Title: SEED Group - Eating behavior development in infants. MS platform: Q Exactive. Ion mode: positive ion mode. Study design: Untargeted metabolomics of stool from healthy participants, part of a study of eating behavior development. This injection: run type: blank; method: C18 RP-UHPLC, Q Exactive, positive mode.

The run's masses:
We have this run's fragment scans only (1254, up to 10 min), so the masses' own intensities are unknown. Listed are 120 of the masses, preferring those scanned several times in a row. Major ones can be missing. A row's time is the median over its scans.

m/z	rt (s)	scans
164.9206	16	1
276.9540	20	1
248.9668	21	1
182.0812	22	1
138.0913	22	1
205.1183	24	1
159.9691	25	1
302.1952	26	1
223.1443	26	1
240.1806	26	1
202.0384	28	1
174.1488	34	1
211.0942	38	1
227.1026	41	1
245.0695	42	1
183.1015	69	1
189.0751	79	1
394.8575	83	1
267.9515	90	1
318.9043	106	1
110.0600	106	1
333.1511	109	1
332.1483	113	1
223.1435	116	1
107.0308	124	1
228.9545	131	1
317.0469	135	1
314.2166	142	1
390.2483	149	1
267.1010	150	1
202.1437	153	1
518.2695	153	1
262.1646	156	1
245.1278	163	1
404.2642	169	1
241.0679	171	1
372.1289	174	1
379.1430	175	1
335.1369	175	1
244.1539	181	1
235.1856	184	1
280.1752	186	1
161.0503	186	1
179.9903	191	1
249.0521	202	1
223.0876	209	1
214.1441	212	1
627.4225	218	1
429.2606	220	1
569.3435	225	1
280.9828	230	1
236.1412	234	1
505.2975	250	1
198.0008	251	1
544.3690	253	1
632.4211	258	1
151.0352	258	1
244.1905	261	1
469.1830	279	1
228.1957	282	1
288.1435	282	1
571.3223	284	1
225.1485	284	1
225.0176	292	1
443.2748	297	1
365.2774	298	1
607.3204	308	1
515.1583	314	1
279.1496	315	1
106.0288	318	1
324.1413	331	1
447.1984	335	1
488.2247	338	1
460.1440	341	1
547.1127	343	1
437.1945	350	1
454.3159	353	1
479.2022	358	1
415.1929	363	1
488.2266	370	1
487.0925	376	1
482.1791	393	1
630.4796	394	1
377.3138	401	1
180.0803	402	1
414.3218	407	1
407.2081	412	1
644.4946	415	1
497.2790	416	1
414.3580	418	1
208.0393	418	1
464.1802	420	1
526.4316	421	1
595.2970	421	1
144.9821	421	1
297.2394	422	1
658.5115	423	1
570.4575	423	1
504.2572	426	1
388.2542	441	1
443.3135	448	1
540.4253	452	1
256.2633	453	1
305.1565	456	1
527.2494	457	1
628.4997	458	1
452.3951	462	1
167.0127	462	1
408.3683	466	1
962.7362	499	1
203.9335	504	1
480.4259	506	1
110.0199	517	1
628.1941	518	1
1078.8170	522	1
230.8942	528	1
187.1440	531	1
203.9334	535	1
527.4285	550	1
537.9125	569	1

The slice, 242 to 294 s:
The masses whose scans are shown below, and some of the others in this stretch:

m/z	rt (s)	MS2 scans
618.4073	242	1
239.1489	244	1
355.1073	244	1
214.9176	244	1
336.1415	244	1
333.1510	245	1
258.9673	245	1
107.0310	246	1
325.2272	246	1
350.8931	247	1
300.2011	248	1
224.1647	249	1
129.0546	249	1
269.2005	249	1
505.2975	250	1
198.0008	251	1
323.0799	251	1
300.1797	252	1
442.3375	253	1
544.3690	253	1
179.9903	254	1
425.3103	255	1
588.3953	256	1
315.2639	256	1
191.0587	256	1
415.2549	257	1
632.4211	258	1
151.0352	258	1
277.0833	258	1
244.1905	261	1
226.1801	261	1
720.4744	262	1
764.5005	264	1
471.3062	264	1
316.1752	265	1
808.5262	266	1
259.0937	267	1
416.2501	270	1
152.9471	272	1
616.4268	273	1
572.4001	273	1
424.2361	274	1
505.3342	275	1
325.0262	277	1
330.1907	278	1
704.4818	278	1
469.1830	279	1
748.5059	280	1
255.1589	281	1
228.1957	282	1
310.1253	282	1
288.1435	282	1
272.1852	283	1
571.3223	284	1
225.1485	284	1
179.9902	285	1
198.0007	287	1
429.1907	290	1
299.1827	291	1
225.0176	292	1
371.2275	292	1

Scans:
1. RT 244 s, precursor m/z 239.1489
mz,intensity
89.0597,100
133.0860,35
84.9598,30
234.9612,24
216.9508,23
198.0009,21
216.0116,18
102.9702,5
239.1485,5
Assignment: Likely pentaethylene glycol, OCCOCCOCCOCCOCCO (C10H22O6, [M+H]+). (p = 0.87). Likely class: Organooxygen compounds.
Peaks:
89.0597 C4H9O2+ from *CCOCCO
133.0860 C6H13O3+ from *CCOCCOCCO
239.1485 C10H23O6+ precursor
Chance of each structure for C10H22O6 [M+H]+:
pentaethylene glycol, OCCOCCOCCOCCOCCO (87%)
other (13%)

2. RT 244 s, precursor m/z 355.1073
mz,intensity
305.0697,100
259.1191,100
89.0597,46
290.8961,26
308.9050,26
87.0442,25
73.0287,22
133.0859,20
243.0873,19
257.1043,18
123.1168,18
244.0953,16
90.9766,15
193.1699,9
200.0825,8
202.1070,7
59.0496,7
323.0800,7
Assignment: Ion formula probably C14H19N4O5S+. (p = 0.69).
Peaks:
59.0496 C3H7O+
73.0287 C3H5O2+
87.0442 C4H7O2+
89.0597 C4H9O2+
123.1168 C9H15+
133.0859 C6H13O3+
200.0825 C11H10N3O+
202.1070 C9H16NO4+
243.0873 C12H11N4O2+
244.0953 C12H12N4O2+•
257.1043 C13H13N4O2+
259.1191 C13H15N4O2+
305.0697 C13H13N4O3S+
323.0800 C13H15N4O4S+

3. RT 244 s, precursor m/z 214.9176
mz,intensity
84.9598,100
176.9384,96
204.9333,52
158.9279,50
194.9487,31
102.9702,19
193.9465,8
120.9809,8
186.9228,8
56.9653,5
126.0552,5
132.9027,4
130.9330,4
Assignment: Likely inorganic or metal-containing ion. (p = 0.80)

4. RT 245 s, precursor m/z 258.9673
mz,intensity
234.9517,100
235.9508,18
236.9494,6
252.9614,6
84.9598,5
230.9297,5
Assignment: Likely inorganic or metal-containing ion. (p = 0.80)

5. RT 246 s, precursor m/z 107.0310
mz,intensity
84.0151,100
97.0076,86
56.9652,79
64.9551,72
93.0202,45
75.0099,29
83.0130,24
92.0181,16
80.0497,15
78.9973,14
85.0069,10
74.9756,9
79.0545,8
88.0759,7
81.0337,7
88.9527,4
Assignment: No formula scored well. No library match.

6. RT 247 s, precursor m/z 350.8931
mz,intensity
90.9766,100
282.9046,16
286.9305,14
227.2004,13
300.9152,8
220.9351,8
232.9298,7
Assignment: Likely inorganic or metal-containing ion. (p = 0.80)

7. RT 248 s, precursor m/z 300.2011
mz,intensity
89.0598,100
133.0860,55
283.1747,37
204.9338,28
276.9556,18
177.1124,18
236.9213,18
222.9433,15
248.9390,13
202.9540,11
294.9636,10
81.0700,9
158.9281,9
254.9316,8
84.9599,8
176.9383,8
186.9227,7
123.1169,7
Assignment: Likely Hexaethylene glycol, OCCOCCOCCOCCOCCOCCO (C12H26O7, [M+NH4]+). (p = 0.81).
Peaks:
81.0700 C6H9+
89.0598 C4H9O2+ from *CCOCCO
123.1169 C9H15+
133.0860 C6H13O3+ from *CCOCCOCCO
283.1747 C12H27O7+
Chance of each structure for C12H26O7 [M+NH4]+:
Hexaethylene glycol, OCCOCCOCCOCCOCCOCCO (81%)
other (19%)

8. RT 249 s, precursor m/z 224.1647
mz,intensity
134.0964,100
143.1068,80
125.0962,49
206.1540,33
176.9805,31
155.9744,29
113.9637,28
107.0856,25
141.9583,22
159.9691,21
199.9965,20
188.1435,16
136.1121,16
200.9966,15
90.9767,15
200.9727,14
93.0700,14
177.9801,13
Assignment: The ion is C13H22NO2+. A better scan would help confirm this. (p = 0.96).
Peaks:
93.0700 C7H9+
107.0856 C8H11+
125.0962 C8H13O+
134.0964 C9H12N+
136.1121 C9H14N+
143.1068 C8H15O2+
188.1435 C13H18N+
206.1540 C13H20NO+

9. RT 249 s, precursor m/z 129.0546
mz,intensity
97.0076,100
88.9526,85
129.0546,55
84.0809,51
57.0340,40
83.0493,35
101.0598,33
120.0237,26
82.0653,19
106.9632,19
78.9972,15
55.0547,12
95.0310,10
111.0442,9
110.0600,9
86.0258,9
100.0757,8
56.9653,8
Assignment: Losses from the precursor: CO to 101.0598, CH2O2 to 83.0493, C2H2O3 to 55.0547. Low-mass fragments fit 111.0442 C6H7O2+, 101.0598 C5H9O2+, 83.0493 C5H7O+, 57.0340 C3H5O+, 55.0547 C4H7+. No formula scored well. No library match.

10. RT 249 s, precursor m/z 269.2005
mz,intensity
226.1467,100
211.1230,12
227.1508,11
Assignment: Likely formula C18H24N2 ([M+H]+, ion C18H25N2+). (p = 0.99).
Peaks:
211.1230 C14H15N2+
226.1467 C15H18N2+•
Chance of each structure for C18H24N2 [M+H]+:
4-N-phenyl-1-N,4-N-di(propan-2-yl)benzene-1,4-diamine, CC(C)Nc1ccc(N(c2ccccc2)C(C)C)cc1 (22%)
N-propan-2-yl-4-[4-(propan-2-ylamino)phenyl]aniline, CC(C)Nc1ccc(-c2ccc(NC(C)C)cc2)cc1 (3%)
other (75%)

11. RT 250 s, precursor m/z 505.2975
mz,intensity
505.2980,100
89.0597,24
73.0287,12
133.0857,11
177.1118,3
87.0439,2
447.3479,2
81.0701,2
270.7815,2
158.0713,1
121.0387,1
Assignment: Ion formula probably C23H46NaO10+. This ion alone may not settle the call. (p = 0.64).
Peaks:
73.0287 C3H5O2+
81.0701 C6H9+
87.0439 C4H7O2+
89.0597 C4H9O2+
133.0857 C6H13O3+
177.1118 C8H17O4+
505.2980 C23H46NaO10+ precursor

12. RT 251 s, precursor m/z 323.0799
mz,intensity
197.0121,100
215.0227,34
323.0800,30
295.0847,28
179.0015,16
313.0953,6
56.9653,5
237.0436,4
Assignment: Likely metal adduct ion. (p = 0.71)

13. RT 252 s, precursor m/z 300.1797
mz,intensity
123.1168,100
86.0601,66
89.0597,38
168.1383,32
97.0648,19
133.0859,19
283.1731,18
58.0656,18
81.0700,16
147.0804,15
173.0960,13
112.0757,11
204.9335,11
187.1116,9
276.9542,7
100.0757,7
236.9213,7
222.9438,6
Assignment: Ion formula probably C15H26NO5+. A better scan would help confirm this. (p = 0.81).
Peaks:
58.0656 C3H8N+
81.0700 C6H9+
86.0601 C4H8NO+
89.0597 C4H9O2+
97.0648 C6H9O+
100.0757 C5H10NO+
112.0757 C6H10NO+
123.1168 C9H15+
133.0859 C6H13O3+
147.0804 C10H11O+
168.1383 C10H18NO+
173.0960 C12H13O+
187.1116 C13H15O+

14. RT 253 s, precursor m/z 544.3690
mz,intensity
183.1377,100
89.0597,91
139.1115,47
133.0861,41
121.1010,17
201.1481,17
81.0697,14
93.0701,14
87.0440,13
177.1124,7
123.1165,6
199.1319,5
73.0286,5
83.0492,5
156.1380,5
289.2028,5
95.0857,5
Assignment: Likely formula C25H50O11 ([M+NH4]+, ion C25H54NO11+). (p = 0.97).
Peaks:
73.0286 C3H5O2+
81.0697 C6H9+
83.0492 C5H7O+
87.0440 C4H7O2+
89.0597 C4H9O2+
93.0701 C7H9+
95.0857 C7H11+
121.1010 C9H13+
123.1165 C9H15+
133.0861 C6H13O3+
139.1115 C9H15O+
156.1380 C9H18NO+
177.1124 C8H17O4+
183.1377 C11H19O2+
199.1319 C11H19O3+
201.1481 C11H21O3+

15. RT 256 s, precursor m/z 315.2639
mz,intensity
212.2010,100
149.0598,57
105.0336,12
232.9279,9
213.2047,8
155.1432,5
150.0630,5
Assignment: Tentatively 2-[3-(decanoylamino)propyl-dimethylazaniumyl]acetate, CCCCCCCCCC(=O)NCCC[N+](C)(C)CC(=O)[O-] (C17H34N2O3, [M+H]+). A better scan would help confirm this. (p = 0.61).
Peaks:
105.0336 C7H5O+
149.0598 C9H9O2+
155.1432 C10H19O+
212.2010 C13H26NO+
Chance of each structure for C17H34N2O3 [M+H]+:
2-[3-(decanoylamino)propyl-dimethylazaniumyl]acetate, CCCCCCCCCC(=O)NCCC[N+](C)(C)CC(=O)[O-] (61%)
other (39%)

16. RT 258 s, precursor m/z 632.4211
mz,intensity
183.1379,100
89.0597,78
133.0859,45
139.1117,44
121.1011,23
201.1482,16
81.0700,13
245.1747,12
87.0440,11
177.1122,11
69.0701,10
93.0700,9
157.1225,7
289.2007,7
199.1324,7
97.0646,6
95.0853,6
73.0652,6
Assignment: Likely formula C29H58O13 ([M+NH4]+, ion C29H62NO13+). (p = 0.98).
Peaks:
69.0701 C5H9+
73.0652 C4H9O+
81.0700 C6H9+
87.0440 C4H7O2+
89.0597 C4H9O2+
93.0700 C7H9+
95.0853 C7H11+
97.0646 C6H9O+
121.1011 C9H13+
133.0859 C6H13O3+
139.1117 C9H15O+
157.1225 C9H17O2+
177.1122 C8H17O4+
183.1379 C11H19O2+
199.1324 C11H19O3+
201.1482 C11H21O3+
245.1747 C13H25O4+
289.2007 C15H29O5+

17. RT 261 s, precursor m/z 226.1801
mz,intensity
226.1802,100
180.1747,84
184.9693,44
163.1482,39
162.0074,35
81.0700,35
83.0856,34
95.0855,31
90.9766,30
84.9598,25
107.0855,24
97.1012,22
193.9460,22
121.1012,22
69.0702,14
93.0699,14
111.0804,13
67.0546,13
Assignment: The ion is C13H24NO2+. (p = 1.00).
Peaks:
67.0546 C5H7+
69.0702 C5H9+
81.0700 C6H9+
83.0856 C6H11+
93.0699 C7H9+
95.0855 C7H11+
97.1012 C7H13+
107.0855 C8H11+
111.0804 C7H11O+
121.1012 C9H13+
163.1482 C12H19+
180.1747 C12H22N+
226.1802 C13H24NO2+ precursor

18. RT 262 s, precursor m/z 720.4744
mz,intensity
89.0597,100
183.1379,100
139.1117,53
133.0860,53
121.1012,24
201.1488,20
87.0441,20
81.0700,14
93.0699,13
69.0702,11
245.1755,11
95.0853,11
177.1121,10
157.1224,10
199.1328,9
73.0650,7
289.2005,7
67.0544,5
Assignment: Likely formula C33H66O15 ([M+NH4]+, ion C33H70NO15+). (p = 0.94).
Peaks:
67.0544 C5H7+
69.0702 C5H9+
73.0650 C4H9O+
81.0700 C6H9+
87.0441 C4H7O2+
89.0597 C4H9O2+
93.0699 C7H9+
95.0853 C7H11+
121.1012 C9H13+
133.0860 C6H13O3+
139.1117 C9H15O+
157.1224 C9H17O2+
177.1121 C8H17O4+
183.1379 C11H19O2+
199.1328 C11H19O3+
201.1488 C11H21O3+
245.1755 C13H25O4+
289.2005 C15H29O5+

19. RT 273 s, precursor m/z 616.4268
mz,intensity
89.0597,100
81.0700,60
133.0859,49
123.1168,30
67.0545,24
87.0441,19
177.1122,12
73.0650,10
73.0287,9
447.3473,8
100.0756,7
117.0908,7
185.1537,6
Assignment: The ion is best explained as C29H62NO12+.
Peaks:
67.0545 C5H7+
73.0287 C3H5O2+
73.0650 C4H9O+
81.0700 C6H9+
87.0441 C4H7O2+
89.0597 C4H9O2+
117.0908 C6H13O2+
123.1168 C9H15+
133.0859 C6H13O3+
177.1122 C8H17O4+
185.1537 C11H21O2+

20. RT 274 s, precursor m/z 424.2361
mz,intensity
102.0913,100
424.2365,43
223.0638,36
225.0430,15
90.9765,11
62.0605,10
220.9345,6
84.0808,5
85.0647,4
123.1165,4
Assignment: Low-mass fragments fit 102.0913 C5H12NO+, 62.0605 C2H8NO+. Candidate ion formulas, none certain: C19H38NO7S+ 0.37. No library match.

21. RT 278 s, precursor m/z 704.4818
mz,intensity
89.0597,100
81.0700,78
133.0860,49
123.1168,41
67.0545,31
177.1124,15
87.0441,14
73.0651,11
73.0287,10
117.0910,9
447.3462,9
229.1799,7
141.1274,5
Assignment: Low-mass fragments fit 133.0860 C6H13O3+, 123.1168 C9H15+, 117.0910 C6H13O2+, 89.0597 C4H9O2+, 87.0441 C4H7O2+, 81.0700 C6H9+, 73.0651 C4H9O+, 73.0287 C3H5O2+, 67.0545 C5H7+. No formula scored well. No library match.

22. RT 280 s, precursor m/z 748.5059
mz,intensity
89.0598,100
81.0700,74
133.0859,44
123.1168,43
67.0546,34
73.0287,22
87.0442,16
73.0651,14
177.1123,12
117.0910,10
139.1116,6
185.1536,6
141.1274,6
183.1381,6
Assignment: Low-mass fragments fit 123.1168 C9H15+, 89.0598 C4H9O2+, 87.0442 C4H7O2+, 81.0700 C6H9+, 73.0651 C4H9O+, 73.0287 C3H5O2+, 67.0546 C5H7+. Candidate ion formulas, none certain: C35H74NO15+ 0.26. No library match.

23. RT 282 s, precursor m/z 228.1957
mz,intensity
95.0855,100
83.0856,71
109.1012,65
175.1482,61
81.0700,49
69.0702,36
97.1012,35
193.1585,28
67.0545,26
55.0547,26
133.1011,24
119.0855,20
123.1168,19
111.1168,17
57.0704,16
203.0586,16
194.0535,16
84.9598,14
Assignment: The ion is C13H26NO2+. (p = 1.00). Likely class: Fatty Acyls.
Peaks:
55.0547 C4H7+
57.0704 C4H9+
67.0545 C5H7+
69.0702 C5H9+
81.0700 C6H9+
83.0856 C6H11+
95.0855 C7H11+
97.1012 C7H13+
109.1012 C8H13+
111.1168 C8H15+
119.0855 C9H11+
123.1168 C9H15+
133.1011 C10H13+
175.1482 C13H19+
193.1585 C13H21O+

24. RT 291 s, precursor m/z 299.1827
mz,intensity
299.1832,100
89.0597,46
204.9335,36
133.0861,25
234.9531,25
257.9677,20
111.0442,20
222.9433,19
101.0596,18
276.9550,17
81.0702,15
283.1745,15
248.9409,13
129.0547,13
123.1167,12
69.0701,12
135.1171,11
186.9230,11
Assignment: Ion formula probably C14H28NaO5+. This ion alone may not settle the call. (p = 0.63).
Peaks:
69.0701 C5H9+
81.0702 C6H9+
89.0597 C4H9O2+
101.0596 C5H9O2+
111.0442 C6H7O2+
123.1167 C9H15+
129.0547 C6H9O3+
133.0861 C6H13O3+
135.1171 C10H15+
299.1832 C14H28NaO5+ precursor

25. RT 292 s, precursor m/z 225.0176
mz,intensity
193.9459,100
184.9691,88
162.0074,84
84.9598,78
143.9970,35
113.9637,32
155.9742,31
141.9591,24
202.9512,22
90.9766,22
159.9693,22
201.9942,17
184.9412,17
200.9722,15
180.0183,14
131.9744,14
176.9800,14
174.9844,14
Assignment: Likely inorganic or metal-containing ion. (p = 0.65)

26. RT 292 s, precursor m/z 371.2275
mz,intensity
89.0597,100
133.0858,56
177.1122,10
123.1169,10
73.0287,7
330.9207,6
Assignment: Likely Octaethylene glycol, OCCOCCOCCOCCOCCOCCOCCOCCO (C16H34O9, [M+H]+). (p = 0.88). Likely class: Organooxygen compounds.
Peaks:
73.0287 C3H5O2+
89.0597 C4H9O2+ from *CCOCCO
123.1169 C9H15+
133.0858 C6H13O3+ from *CCOCCOCCO
177.1122 C8H17O4+ from *CCOCCOCCOCCO
Chance of each structure for C16H34O9 [M+H]+:
Octaethylene glycol, OCCOCCOCCOCCOCCOCCOCCOCCO (88%)
other (12%)

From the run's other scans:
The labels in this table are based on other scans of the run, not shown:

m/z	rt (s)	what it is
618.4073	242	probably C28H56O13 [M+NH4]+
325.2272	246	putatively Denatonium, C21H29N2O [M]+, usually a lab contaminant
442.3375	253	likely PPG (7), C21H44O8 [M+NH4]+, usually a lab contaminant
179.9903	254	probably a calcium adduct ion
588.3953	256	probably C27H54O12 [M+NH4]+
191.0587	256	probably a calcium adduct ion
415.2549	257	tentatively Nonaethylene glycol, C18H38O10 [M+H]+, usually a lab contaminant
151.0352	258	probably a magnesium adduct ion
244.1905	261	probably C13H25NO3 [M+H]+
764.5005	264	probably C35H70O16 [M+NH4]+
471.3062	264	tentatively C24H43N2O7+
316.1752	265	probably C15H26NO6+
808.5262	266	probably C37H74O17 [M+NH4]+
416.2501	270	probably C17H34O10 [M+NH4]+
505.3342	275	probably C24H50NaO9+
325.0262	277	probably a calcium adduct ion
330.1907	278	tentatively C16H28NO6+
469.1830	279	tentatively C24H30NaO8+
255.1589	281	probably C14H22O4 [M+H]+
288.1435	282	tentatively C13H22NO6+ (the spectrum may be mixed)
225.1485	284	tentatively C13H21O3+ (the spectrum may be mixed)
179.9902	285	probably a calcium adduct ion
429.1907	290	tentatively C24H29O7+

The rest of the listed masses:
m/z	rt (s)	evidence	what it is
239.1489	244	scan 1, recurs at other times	likely pentaethylene glycol, C10H22O6 [M+H]+, usually a lab contaminant (perhaps background, or a peak's tail)
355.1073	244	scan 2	tentatively C14H19N4O5S+
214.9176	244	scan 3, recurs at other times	probably an inorganic or metal-containing ion (perhaps background, or a peak's tail)
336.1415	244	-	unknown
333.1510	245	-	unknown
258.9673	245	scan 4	probably an inorganic or metal-containing ion
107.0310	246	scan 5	unknown
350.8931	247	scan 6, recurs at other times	probably an inorganic or metal-containing ion (perhaps background, or a peak's tail)
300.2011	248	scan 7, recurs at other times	likely Hexaethylene glycol, C12H26O7 [M+NH4]+, usually a lab contaminant (perhaps background, or a peak's tail)
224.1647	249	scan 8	probably C13H22NO2+
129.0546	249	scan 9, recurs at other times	unknown (perhaps background, or a peak's tail)
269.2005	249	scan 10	probably C18H24N2 [M+H]+
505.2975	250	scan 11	tentatively C23H46NaO10+
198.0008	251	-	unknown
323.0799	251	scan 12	probably a metal adduct ion
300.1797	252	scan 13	tentatively C15H26NO5+
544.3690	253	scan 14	probably C25H50O11 [M+NH4]+
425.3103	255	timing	probably [M+H]+ of the molecule that gives 442.3375 (likely PPG (7)), usually a lab contaminant
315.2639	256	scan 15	tentatively 2-[3-(decanoylamino)propyl-dimethylazaniumyl]acetate, C17H34N2O3 [M+H]+, usually a lab contaminant
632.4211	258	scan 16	probably C29H58O13 [M+NH4]+
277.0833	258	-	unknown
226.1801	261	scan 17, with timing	probably [M+H-H2O]+ of the molecule that gives 244.1905 (C13H25NO3)
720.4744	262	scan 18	probably C33H66O15 [M+NH4]+
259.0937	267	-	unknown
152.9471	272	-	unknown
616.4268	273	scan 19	C29H62NO12+
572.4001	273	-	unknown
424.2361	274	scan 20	unknown
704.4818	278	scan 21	unknown
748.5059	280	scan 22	unknown
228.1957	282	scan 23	C13H26NO2+
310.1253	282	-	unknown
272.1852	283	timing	probably [M+NH4]+ of the molecule that gives 255.1589 (C14H22O4)
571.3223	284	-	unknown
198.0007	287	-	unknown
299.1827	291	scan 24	tentatively C14H28NaO5+
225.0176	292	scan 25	probably an inorganic or metal-containing ion
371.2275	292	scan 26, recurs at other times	likely Octaethylene glycol, C16H34O9 [M+H]+, usually a lab contaminant (perhaps background, or a peak's tail)

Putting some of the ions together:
- At 253 s, 2 masses probably come from one molecule, likely PPG (7) (C21H44O8), usually a lab contaminant: 442.3375 [M+NH4]+ and 425.3103 [M+H]+.
- At 261 s, 2 masses probably come from one molecule, C13H25NO3: 244.1905 [M+H]+ and 226.1801 [M+H-H2O]+.
- At 281 s, 2 masses probably come from one molecule, C14H22O4: 255.1589 [M+H]+ and 272.1852 [M+NH4]+.